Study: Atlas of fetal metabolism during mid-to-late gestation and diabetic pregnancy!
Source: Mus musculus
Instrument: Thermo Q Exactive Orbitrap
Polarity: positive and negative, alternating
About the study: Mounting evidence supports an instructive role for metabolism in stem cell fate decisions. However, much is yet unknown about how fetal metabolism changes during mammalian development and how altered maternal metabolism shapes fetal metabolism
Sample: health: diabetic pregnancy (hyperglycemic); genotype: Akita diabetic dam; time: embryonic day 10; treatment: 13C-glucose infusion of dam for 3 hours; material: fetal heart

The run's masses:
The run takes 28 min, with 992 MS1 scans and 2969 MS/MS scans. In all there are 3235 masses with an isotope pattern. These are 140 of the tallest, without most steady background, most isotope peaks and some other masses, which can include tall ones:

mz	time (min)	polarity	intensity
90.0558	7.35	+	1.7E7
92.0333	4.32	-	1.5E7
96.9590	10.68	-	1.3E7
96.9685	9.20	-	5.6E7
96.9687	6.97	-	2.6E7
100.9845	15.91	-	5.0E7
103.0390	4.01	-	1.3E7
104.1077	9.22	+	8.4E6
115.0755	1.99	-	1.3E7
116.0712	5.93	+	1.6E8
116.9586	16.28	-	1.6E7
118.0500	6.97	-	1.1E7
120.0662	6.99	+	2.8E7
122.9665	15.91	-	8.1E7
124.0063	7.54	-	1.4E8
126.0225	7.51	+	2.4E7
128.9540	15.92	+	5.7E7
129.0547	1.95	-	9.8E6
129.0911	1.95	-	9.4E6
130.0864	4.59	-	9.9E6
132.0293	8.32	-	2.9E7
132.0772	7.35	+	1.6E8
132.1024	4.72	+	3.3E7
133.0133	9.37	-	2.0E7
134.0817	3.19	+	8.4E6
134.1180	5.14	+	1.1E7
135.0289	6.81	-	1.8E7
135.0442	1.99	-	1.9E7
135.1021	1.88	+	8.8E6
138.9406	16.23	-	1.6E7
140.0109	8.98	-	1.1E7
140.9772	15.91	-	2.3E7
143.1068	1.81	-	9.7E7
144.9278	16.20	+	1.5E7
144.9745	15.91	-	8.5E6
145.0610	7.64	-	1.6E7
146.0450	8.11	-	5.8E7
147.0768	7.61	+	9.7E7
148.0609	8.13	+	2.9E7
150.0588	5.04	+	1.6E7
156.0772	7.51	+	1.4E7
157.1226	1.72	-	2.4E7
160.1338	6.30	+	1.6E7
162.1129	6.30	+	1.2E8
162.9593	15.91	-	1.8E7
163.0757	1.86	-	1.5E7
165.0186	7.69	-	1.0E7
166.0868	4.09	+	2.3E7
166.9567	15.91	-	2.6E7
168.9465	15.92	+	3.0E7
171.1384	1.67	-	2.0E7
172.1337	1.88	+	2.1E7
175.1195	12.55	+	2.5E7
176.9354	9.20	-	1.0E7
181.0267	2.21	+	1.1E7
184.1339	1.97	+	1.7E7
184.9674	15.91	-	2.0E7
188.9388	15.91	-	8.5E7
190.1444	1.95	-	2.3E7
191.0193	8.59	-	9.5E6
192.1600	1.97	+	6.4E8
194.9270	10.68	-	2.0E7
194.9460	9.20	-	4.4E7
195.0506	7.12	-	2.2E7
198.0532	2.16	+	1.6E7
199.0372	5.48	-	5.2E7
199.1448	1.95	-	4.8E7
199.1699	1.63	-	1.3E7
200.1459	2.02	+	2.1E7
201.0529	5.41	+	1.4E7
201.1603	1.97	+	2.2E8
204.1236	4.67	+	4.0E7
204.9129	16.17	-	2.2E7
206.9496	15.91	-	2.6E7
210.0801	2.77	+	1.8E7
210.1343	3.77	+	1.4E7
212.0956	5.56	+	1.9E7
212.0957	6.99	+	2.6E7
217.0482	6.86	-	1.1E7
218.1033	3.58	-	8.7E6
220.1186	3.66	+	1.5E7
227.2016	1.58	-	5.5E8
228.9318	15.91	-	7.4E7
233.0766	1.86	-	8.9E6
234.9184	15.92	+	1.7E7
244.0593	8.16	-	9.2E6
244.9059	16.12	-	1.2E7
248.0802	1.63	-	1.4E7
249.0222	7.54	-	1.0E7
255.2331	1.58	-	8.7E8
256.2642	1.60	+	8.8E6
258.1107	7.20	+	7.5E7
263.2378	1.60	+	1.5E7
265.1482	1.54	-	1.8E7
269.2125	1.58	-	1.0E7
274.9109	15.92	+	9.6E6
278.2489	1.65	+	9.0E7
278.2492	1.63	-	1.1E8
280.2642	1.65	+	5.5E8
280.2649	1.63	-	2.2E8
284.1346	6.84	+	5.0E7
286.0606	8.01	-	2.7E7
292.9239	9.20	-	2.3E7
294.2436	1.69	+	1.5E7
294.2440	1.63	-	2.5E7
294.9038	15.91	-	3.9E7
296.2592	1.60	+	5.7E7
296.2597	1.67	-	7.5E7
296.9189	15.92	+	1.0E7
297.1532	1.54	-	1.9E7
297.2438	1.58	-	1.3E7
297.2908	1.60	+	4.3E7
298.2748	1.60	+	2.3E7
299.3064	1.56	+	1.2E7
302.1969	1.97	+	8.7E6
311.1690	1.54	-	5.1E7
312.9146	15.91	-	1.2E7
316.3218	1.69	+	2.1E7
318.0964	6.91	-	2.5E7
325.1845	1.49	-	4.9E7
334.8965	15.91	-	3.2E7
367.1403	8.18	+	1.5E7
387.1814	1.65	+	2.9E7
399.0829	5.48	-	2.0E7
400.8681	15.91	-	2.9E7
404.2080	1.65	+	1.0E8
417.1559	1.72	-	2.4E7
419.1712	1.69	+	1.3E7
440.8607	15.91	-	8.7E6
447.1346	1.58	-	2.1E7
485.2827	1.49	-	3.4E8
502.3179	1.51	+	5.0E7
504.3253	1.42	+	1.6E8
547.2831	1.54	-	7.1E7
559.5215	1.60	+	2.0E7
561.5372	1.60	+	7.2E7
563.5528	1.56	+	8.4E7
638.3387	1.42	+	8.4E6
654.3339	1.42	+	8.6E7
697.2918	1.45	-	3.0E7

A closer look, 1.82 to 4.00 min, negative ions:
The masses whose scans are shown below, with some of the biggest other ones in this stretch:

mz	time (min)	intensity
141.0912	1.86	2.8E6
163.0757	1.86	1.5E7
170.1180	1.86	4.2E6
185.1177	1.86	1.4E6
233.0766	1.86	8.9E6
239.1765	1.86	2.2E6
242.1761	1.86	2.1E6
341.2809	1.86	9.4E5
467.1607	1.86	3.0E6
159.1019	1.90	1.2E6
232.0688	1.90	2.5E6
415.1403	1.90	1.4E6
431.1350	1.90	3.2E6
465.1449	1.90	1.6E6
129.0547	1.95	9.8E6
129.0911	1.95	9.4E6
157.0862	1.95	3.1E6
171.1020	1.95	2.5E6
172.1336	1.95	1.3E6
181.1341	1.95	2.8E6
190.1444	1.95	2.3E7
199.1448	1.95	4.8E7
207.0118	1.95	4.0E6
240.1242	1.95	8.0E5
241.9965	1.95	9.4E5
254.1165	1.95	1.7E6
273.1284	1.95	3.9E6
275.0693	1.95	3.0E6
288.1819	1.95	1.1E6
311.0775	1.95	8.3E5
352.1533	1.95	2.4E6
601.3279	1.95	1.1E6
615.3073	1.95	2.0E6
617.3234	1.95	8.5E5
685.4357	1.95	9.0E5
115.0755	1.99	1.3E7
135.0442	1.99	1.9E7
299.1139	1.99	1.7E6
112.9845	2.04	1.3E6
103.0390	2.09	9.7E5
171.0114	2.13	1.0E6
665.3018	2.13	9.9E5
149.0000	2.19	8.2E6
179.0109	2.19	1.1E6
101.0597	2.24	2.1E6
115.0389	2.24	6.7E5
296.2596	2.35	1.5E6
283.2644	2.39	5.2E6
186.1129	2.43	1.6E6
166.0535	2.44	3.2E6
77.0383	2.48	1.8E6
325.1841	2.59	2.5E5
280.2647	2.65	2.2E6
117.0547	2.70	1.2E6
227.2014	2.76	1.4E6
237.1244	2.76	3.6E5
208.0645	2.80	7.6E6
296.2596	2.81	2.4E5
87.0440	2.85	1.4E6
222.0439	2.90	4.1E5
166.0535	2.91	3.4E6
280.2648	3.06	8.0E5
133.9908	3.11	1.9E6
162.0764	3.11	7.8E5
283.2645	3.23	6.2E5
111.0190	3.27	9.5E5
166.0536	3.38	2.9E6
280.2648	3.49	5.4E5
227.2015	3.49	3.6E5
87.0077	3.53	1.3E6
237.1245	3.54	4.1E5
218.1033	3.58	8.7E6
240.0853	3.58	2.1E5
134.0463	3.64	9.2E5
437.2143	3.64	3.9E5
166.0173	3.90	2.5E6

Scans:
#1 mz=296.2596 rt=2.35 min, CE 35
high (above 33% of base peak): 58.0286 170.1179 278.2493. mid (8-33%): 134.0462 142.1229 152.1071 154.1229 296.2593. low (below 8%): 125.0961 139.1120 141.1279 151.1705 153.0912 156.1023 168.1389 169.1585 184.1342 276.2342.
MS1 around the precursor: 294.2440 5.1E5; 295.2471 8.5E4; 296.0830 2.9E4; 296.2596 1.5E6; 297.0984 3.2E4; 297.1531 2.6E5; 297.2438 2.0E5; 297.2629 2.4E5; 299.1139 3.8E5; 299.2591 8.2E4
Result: Ion formula C18H34NO2-; adduct and structure open. A better scan would help confirm this.

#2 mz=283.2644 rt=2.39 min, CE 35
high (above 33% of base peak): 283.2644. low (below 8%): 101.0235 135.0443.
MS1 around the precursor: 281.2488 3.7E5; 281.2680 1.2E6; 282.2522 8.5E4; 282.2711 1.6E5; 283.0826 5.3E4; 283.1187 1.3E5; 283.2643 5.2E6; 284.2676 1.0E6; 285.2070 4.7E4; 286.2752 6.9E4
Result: Ion formula C18H35O2-; adduct and structure open.

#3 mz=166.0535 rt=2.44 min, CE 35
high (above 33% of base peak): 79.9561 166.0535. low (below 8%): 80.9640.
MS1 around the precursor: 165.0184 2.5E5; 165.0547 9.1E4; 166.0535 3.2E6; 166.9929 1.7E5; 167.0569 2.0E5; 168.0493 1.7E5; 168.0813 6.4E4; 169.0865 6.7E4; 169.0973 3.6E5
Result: Likely inorganic or metal-containing ion. A better scan would help confirm this. Confidence 0.78.

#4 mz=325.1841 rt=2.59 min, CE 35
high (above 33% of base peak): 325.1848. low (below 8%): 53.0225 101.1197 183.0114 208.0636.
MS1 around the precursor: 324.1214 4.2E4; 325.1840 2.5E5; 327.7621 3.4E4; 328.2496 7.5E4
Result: Ion formula C18H29O3S-; adduct and structure open. A better scan would help confirm this.

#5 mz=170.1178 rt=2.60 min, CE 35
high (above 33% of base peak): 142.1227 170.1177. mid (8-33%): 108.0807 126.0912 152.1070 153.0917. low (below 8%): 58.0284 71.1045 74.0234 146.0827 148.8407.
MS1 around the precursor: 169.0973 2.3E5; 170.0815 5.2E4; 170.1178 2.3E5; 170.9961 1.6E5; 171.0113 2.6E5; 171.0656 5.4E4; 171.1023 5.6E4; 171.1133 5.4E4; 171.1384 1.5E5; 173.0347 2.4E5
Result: Precursor loses NH3 to 153.0917, H2O to 152.1070, CO to 142.1227.

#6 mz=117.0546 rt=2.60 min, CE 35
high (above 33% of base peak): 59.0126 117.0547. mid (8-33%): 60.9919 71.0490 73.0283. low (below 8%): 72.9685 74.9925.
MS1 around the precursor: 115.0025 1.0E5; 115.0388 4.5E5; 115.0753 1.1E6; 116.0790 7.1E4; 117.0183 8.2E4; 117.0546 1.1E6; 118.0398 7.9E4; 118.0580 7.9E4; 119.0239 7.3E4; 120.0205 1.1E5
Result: Precursor loses CH2O2 to 71.0490, C4H8 to 60.9919.

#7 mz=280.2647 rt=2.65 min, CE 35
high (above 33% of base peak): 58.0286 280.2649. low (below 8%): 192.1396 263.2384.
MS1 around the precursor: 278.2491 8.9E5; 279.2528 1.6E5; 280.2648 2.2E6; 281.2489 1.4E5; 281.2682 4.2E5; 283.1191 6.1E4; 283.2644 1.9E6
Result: Best ion formula, uncertain: C18H34NO-.

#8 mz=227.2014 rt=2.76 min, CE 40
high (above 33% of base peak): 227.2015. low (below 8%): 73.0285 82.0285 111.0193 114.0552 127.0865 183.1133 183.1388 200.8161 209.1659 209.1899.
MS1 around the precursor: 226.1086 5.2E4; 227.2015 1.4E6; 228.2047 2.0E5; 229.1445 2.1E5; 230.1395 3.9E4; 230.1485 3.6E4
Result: Best ion formula, uncertain: C14H27O2-. A better scan would help confirm this.

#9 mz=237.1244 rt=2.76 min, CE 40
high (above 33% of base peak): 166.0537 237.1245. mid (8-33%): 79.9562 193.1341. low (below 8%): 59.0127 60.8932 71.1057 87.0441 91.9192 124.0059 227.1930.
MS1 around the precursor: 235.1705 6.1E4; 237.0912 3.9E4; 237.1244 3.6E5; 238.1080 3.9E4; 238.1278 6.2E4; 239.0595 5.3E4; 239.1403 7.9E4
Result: Best ion formula, uncertain: C12H17N2O3-. A better scan would help confirm this.

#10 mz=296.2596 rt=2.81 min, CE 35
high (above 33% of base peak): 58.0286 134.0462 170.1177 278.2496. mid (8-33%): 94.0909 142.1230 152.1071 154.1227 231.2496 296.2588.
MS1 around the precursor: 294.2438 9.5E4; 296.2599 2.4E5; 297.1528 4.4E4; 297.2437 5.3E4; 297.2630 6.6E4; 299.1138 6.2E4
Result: Ion formula C18H34NO2-; adduct and structure open. A better scan would help confirm this.

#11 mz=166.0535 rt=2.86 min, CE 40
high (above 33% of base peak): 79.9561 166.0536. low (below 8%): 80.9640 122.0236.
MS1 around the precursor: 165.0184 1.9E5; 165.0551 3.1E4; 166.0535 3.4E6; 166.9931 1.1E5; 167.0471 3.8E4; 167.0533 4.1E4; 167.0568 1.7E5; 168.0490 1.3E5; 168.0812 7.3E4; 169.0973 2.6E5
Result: Likely inorganic or metal-containing ion. A better scan would help confirm this. Confidence 0.78.

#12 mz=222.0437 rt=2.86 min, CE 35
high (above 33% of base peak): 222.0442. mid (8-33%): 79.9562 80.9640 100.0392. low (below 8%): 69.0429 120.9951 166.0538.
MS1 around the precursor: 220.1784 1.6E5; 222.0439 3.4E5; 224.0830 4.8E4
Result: Best ion formula, uncertain: C7H12NO5S-. This ion alone may not settle the call.

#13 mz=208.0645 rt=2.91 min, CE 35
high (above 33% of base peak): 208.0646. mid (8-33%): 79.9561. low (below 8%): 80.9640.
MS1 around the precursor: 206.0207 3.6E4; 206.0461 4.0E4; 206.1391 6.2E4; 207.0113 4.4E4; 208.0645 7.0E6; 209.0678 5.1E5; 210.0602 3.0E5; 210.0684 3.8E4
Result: Best ion formula, uncertain: C7H14NO4S-. This ion alone may not settle the call.

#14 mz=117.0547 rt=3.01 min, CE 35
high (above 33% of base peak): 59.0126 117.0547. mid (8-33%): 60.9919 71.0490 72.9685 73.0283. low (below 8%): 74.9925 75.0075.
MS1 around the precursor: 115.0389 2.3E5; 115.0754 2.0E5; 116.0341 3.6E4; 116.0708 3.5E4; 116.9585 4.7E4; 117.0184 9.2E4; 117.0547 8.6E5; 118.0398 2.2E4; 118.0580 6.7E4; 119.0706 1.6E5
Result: Precursor loses CH2O2 to 71.0490, C4H8 to 60.9919.

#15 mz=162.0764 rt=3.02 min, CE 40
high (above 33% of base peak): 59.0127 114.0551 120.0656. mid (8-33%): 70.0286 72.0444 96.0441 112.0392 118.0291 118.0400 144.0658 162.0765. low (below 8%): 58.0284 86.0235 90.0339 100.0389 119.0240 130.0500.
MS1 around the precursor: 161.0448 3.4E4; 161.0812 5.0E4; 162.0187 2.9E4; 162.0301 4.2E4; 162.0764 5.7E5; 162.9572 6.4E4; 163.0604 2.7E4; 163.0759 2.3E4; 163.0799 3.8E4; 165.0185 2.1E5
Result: Precursor loses H2O to 144.0658, C2H2O to 120.0656.

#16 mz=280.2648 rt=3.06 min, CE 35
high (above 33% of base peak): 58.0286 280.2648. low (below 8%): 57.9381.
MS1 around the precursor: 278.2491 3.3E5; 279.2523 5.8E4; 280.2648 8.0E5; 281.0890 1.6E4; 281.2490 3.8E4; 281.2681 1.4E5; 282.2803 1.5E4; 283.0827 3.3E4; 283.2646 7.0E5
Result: Ion formula C18H34NO-; adduct and structure open. A better scan would help confirm this.

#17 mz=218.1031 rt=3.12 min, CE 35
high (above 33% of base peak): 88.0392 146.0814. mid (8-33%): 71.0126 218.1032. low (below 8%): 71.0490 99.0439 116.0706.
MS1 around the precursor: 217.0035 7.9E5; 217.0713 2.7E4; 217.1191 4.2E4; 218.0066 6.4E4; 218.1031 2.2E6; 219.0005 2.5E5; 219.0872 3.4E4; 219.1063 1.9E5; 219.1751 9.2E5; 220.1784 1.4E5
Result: Ion formula C9H16NO5-; adduct and structure open.

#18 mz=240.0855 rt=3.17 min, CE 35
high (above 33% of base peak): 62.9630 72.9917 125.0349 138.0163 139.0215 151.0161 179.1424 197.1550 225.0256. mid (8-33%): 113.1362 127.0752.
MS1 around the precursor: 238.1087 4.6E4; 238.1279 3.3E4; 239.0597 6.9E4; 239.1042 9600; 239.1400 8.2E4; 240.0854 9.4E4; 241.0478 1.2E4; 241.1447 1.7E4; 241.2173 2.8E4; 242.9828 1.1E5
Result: Elutes with scan 17, and the two masses fit one molecule, C9H17NO5, as [M-H]- there and [M+Na-2H]- here. So this ion is probably C9H15NNaO5-.

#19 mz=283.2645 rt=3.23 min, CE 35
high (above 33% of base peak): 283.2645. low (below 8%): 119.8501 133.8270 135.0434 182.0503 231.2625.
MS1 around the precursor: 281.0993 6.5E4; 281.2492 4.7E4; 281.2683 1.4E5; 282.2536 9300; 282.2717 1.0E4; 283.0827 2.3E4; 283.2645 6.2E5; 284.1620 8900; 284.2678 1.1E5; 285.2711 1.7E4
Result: Best ion formula, uncertain: C18H35O2-.

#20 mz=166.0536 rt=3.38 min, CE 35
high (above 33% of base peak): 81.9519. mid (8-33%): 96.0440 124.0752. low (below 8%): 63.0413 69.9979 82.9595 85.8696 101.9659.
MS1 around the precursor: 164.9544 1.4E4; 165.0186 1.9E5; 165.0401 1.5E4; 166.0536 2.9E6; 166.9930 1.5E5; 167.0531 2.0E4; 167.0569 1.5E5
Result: Likely inorganic or metal-containing ion. A better scan would help confirm this. Confidence 0.78.

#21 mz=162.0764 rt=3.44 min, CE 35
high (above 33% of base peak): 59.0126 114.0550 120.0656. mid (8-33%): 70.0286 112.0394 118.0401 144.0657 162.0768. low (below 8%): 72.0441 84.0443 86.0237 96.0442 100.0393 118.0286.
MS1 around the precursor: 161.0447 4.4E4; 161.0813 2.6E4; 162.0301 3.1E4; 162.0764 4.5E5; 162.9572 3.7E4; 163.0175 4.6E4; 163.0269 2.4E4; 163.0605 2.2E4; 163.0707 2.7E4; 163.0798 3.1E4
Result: Precursor loses H2O to 144.0657, C2H2O to 120.0656.

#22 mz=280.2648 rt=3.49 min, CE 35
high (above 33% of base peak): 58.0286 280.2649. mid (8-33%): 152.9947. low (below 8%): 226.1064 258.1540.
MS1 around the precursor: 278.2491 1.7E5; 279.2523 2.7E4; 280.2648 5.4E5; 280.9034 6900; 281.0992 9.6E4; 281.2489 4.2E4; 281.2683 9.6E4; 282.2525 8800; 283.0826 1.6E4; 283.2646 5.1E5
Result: Best ion formula, uncertain: C18H34NO-.

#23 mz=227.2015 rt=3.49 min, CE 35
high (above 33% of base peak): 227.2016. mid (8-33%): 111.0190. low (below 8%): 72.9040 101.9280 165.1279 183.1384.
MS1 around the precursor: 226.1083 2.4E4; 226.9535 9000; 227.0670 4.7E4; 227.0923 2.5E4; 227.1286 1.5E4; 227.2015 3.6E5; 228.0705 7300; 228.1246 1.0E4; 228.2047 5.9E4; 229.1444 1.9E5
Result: Best ion formula, uncertain: C14H27O2-.

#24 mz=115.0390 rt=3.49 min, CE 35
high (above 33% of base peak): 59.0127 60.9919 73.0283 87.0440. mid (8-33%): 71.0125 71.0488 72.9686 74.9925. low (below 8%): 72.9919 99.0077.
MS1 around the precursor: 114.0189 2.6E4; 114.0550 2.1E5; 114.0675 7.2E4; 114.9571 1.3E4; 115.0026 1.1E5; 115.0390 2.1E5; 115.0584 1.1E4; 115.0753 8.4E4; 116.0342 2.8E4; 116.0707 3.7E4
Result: Precursor loses CO to 87.0440, C2H2O to 73.0283. The spectrum may be mixed.

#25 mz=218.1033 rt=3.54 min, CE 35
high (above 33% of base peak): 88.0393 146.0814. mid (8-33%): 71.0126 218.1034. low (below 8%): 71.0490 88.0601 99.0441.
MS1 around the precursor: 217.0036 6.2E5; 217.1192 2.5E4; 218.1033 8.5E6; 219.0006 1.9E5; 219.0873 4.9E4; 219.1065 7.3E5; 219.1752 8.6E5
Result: Ion formula C9H16NO5-; adduct and structure open.

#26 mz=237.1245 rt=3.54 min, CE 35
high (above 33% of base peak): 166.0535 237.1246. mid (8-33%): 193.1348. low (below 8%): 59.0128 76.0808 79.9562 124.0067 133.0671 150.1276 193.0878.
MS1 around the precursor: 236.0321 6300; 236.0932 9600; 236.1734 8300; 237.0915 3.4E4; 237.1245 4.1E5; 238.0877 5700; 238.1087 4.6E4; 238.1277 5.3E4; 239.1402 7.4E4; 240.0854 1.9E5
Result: Best ion formula, uncertain: C12H17N2O3-. A better scan would help confirm this.

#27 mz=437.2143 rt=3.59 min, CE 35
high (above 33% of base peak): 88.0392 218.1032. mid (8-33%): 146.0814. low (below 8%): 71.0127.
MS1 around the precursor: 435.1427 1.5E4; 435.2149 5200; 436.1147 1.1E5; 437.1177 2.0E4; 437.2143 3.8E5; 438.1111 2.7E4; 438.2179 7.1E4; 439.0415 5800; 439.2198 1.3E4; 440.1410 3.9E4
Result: This mass peaks at the same time as that of scan 17, and together they fit one molecule, C9H17NO5, as [M-H]- there and [2M-H]- here. The ion is then C18H33N2O10-.

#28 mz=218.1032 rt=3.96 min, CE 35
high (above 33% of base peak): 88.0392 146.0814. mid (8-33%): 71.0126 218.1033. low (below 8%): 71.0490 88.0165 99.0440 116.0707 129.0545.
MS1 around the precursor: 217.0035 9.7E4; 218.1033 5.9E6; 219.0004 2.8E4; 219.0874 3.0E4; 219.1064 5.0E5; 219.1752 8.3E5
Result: Best structure, with high confidence: pantothenic acid, CC(C)(CO)C(O)C(=O)NCCC(=O)O (C9H17NO5, [M-H]-).

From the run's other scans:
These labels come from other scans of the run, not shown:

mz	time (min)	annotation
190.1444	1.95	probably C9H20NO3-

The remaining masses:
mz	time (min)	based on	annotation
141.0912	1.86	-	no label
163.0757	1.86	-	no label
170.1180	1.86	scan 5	no label
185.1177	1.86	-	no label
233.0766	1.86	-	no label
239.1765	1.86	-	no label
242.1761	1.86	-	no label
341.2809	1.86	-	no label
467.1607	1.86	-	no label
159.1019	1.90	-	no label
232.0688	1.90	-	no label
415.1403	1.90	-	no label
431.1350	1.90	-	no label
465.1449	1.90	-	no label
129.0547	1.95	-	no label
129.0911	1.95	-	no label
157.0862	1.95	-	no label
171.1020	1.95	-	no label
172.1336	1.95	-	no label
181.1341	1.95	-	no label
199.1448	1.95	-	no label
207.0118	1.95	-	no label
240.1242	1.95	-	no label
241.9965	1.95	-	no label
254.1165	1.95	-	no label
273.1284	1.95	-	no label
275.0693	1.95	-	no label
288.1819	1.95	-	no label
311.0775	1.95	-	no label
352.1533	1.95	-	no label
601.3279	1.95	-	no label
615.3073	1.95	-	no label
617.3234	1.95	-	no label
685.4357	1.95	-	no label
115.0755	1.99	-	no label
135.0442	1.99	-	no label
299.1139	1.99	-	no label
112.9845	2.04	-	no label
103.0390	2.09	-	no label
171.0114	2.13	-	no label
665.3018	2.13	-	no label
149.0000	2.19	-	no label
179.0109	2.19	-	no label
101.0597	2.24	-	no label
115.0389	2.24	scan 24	no label
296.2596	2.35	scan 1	probably C18H34NO2-
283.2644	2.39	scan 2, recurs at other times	probably C18H35O2- (perhaps background, or a peak's tail)
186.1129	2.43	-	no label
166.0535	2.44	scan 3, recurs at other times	probably an inorganic or metal-containing ion (perhaps background, or a peak's tail)
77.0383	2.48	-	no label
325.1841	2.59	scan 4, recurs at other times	probably C18H29O3S- (perhaps background, or a peak's tail)
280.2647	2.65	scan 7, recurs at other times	tentatively C18H34NO- (perhaps background, or a peak's tail)
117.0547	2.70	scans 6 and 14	no label
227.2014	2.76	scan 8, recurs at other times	tentatively C14H27O2- (perhaps background, or a peak's tail)
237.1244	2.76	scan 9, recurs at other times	tentatively C12H17N2O3- (perhaps background, or a peak's tail)
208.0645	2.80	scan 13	tentatively C7H14NO4S-
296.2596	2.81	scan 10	probably C18H34NO2-
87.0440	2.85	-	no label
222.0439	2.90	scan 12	tentatively C7H12NO5S-
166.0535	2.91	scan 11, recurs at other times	probably an inorganic or metal-containing ion (perhaps background, or a peak's tail)
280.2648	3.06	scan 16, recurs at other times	probably C18H34NO- (perhaps background, or a peak's tail)
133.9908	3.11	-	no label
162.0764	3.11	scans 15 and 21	no label
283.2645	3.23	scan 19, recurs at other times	tentatively C18H35O2- (perhaps background, or a peak's tail)
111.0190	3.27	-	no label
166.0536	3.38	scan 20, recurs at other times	probably an inorganic or metal-containing ion (perhaps background, or a peak's tail)
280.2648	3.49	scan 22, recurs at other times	tentatively C18H34NO- (perhaps background, or a peak's tail)
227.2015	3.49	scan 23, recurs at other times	tentatively C14H27O2- (perhaps background, or a peak's tail)
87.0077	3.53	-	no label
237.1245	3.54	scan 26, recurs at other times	tentatively C12H17N2O3- (perhaps background, or a peak's tail)
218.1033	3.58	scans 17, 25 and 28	likely pantothenic acid, C9H17NO5 [M-H]-
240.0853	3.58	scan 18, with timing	probably [M+Na-2H]- of the molecule that gives 218.1033 (likely pantothenic acid)
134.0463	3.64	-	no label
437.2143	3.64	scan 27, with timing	probably [2M-H]- of the molecule that gives 218.1033 (likely pantothenic acid)
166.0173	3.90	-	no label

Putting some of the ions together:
- At 3.58 min, 3 masses probably come from one molecule, likely pantothenic acid (C9H17NO5): 218.1033 [M-H]-, 240.0853 [M+Na-2H]- and 437.2143 [2M-H]-.